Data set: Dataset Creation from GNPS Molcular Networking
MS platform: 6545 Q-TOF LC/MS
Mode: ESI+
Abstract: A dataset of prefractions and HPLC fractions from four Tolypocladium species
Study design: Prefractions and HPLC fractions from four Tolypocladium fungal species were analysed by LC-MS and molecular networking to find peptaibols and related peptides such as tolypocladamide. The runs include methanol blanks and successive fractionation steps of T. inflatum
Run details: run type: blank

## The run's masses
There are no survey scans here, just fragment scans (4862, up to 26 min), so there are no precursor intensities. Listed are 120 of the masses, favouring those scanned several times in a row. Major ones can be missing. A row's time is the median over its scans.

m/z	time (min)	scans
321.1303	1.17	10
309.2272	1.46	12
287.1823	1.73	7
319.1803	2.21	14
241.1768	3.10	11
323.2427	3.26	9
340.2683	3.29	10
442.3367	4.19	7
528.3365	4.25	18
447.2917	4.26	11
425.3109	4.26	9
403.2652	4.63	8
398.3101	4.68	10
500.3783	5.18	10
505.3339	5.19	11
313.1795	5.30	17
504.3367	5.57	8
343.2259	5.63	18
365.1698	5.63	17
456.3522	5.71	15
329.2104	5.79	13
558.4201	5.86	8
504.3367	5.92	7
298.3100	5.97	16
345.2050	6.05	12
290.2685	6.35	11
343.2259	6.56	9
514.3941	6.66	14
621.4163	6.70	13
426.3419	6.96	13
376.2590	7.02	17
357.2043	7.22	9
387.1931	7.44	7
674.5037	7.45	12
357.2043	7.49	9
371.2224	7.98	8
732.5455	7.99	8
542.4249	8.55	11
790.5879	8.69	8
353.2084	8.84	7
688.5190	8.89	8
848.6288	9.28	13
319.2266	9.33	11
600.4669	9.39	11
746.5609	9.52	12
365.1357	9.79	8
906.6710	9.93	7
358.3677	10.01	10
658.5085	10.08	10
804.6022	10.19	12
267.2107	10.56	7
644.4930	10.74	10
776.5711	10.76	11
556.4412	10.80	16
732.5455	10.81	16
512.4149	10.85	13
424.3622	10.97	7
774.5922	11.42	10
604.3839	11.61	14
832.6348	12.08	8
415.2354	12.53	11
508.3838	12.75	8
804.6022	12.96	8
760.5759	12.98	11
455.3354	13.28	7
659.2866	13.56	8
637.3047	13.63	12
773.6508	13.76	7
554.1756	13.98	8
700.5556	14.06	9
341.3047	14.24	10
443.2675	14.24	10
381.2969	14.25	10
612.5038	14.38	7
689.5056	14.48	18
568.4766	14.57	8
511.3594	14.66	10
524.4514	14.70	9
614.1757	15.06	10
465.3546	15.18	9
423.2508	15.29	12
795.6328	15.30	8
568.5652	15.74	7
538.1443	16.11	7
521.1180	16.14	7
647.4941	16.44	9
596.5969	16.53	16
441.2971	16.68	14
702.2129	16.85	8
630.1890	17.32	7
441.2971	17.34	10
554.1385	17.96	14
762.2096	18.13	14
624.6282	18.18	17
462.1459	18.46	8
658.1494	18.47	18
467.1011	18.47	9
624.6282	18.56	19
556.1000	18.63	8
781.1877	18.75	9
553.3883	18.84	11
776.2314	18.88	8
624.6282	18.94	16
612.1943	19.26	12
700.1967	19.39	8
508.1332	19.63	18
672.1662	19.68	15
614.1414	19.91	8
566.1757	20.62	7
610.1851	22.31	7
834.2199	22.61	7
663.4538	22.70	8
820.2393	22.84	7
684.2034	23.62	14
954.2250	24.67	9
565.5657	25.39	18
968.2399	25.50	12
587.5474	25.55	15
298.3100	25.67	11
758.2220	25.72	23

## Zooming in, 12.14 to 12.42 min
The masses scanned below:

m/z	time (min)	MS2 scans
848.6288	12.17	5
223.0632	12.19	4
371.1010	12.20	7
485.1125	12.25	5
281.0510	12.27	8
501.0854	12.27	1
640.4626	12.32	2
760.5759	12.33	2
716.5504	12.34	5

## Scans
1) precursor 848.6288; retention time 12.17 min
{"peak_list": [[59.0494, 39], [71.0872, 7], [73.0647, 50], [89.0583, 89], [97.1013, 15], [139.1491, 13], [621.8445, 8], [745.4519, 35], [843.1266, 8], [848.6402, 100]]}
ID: Best ion formula, uncertain: C42H90NO15+. A better scan would help confirm this.

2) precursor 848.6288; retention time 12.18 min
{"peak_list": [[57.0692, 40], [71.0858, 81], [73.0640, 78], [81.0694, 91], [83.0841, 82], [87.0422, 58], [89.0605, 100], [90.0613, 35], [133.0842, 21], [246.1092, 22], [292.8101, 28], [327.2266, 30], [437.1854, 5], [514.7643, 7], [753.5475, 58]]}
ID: Likely CCCCCCCCCCCCCCOCCOCCOCCOCCOCCOCCOCCOCCOCCOCCOCCOCCOCCOCCO or a close isomer (C42H86O15, [M+NH4]+). (p = 0.72).
Peak formulas, by exact mass:
57.0692 C4H9+
71.0858 C5H11+
73.0640 C4H9O+
81.0694 C6H9+
89.0605 C4H9O2+
437.1854 C15H33O14+

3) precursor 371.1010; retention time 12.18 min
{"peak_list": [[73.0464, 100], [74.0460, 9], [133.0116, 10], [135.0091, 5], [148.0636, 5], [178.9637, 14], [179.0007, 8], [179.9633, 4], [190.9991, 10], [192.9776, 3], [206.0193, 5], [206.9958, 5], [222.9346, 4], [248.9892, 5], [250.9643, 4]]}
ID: Likely siloxane background ion. (p = 0.95)

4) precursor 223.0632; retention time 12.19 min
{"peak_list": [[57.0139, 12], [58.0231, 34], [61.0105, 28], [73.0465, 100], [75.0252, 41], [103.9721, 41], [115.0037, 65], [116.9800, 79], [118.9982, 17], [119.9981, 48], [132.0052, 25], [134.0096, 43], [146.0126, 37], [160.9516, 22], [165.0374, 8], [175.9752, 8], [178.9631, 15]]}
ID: Best ion formula, uncertain: C9H19S3+. Much of the strong signal is not assigned to this ion.

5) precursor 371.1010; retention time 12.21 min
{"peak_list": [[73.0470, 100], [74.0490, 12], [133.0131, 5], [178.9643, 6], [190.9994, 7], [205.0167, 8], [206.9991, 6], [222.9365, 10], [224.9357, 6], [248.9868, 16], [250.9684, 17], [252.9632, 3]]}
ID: Likely siloxane background ion. (p = 0.95)

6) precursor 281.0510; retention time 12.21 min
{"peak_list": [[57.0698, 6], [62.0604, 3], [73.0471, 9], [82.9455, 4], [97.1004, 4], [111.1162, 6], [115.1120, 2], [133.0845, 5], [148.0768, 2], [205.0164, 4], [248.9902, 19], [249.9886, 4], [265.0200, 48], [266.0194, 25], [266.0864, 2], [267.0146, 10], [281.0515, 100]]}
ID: Likely siloxane background ion. A better scan would help confirm this. (p = 0.93)

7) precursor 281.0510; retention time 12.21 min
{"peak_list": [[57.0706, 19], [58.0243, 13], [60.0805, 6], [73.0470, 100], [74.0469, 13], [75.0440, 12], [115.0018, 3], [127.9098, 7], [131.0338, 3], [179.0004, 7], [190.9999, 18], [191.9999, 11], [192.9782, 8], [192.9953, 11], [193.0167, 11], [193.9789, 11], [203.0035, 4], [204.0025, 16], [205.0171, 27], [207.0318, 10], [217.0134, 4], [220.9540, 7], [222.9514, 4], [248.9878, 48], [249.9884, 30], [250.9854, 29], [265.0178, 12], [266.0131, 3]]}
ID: Likely siloxane background ion. (p = 0.95)

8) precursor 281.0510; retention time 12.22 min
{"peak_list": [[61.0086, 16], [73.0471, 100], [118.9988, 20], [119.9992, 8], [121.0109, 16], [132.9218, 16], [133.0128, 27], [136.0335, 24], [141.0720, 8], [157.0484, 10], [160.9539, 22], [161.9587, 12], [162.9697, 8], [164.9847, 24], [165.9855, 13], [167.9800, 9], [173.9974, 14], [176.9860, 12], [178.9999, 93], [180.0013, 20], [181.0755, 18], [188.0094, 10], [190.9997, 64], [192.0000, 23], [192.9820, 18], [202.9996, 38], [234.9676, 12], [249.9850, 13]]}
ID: Likely siloxane background ion. A better scan would help confirm this. (p = 0.93)

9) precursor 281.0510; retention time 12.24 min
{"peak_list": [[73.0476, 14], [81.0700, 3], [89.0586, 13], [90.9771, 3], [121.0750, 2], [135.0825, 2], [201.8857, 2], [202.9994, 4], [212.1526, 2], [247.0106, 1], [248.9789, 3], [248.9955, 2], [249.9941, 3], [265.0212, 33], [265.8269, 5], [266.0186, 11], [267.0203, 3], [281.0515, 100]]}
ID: Likely siloxane background ion. A better scan would help confirm this. (p = 0.93)

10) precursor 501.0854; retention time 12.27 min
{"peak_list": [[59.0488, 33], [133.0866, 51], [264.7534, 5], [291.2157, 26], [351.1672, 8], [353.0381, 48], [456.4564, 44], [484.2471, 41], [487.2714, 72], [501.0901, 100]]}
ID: Fragments with one fitting formula: 133.0866 C6H13O3+, 59.0488 C3H7O+.

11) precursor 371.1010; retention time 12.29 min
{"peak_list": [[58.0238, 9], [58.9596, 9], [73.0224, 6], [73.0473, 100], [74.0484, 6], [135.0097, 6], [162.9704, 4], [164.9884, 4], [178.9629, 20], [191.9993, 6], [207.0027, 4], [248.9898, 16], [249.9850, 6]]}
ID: Likely siloxane background ion. (p = 0.95)

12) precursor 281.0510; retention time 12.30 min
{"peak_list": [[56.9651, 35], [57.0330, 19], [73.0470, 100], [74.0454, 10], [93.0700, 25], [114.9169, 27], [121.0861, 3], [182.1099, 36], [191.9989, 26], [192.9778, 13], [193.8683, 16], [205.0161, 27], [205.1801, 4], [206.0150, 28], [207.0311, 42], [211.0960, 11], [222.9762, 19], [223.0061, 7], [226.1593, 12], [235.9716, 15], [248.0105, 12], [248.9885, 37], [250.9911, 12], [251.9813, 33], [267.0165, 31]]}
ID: Likely siloxane background ion. A better scan would help confirm this. (p = 0.93)

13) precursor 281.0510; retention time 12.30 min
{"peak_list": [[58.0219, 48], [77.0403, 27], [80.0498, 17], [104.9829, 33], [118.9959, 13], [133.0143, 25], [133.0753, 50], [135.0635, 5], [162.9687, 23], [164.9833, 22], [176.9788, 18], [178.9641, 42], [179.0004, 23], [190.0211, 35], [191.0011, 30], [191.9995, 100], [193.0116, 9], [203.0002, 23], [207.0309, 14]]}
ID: Likely siloxane background ion. A better scan would help confirm this. (p = 0.93)

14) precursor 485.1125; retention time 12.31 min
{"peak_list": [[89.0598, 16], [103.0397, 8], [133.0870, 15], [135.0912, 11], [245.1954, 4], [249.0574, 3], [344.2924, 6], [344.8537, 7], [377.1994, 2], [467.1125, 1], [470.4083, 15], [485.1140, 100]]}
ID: Fragments with one fitting formula: 135.0912 C8H11N2+, 103.0397 C4H7O3+, 89.0598 C4H9O2+.

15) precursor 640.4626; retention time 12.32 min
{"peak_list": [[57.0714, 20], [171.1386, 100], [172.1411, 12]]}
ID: C32H66NO11+; most likely C32H62O11 as [M+NH4]+. No structure assigned. (p = 0.71).
Peak formulas, by exact mass:
171.1386 C10H19O2+
Structure candidates for C32H62O11 [M+NH4]+, most likely first:
CCCCC(CC)C(=O)OCCOCCOCCOCCOCCOCCOCCOCCOC(=O)C(CC)CCCC (0.31)
CCCCCCCC(=O)OCCOCCOCCOCCOCCOCCOCCOCCOC(=O)CCCCCCC (0.05)
CCCCCCCC(=O)OCCOCCOCCOCCOCCOCCOCCOCCOC(=O)C(CC)CCCC (0.04)
not listed (0.60)

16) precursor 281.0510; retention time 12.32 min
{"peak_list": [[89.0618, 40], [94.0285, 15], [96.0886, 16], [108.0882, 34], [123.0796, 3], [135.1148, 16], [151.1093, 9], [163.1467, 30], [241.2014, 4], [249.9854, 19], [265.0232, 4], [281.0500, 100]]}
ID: Likely siloxane background ion. A better scan would help confirm this. (p = 0.93)

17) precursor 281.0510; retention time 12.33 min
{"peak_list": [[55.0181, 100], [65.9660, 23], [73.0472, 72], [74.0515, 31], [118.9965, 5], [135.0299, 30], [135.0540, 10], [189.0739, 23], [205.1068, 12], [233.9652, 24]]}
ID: Likely siloxane background ion. A better scan would help confirm this. (p = 0.93)

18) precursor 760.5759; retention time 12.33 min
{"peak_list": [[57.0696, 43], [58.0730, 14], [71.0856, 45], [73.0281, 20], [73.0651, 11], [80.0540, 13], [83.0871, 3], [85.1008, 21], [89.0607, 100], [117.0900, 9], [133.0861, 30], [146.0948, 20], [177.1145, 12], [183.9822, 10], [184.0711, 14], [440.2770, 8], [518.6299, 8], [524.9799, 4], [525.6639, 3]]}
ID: C38H82NO13+; most likely C38H78O13 as [M+NH4]+. No structure assigned. A better scan would help confirm this. (p = 0.73).
Peak formulas, by exact mass:
57.0696 C4H9+
71.0856 C5H11+
73.0281 C3H5O2+
73.0651 C4H9O+
85.1008 C6H13+
117.0900 C6H13O2+
133.0861 C6H13O3+
177.1145 C11H15NO+•
Structure candidates for C38H78O13 [M+NH4]+, most likely first:
CCCCCCCCCCCCCCOCCOCCOCCOCCOCCOCCOCCOCCOCCOCCOCCOCCO (0.28)
not listed (0.72)

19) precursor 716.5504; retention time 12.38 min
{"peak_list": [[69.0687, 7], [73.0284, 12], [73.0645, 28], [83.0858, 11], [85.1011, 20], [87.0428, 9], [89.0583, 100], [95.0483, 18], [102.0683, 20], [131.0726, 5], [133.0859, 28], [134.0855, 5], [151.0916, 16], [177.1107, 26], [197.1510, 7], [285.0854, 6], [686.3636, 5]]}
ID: C36H78NO12+; most likely C36H74O12 as [M+NH4]+. No structure assigned.

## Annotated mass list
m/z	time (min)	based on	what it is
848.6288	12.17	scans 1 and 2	likely CCCCCCCCCCCCCCOCCOCCOCCOCCOCCOCCOCCOCCOCCOCCOCCOCCOCCOCCO or an isomer, C42H86O15 [M+NH4]+, usually a lab contaminant
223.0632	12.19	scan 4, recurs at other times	tentatively C9H19S3+ (the spectrum may be mixed) (perhaps background, or a peak's tail)
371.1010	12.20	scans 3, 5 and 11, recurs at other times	probably a siloxane background ion (perhaps background, or a peak's tail)
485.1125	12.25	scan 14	not assigned
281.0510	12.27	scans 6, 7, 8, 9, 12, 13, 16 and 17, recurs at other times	probably a siloxane background ion (perhaps background, or a peak's tail)
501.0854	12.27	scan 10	not assigned
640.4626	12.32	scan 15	probably C32H62O11 [M+NH4]+, in a PEG-type series, so probably a contaminant
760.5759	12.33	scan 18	probably C38H78O13 [M+NH4]+, in a PEG-type series, so probably a contaminant
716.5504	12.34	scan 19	probably C36H74O12 [M+NH4]+, in a PEG-type series, so probably a contaminant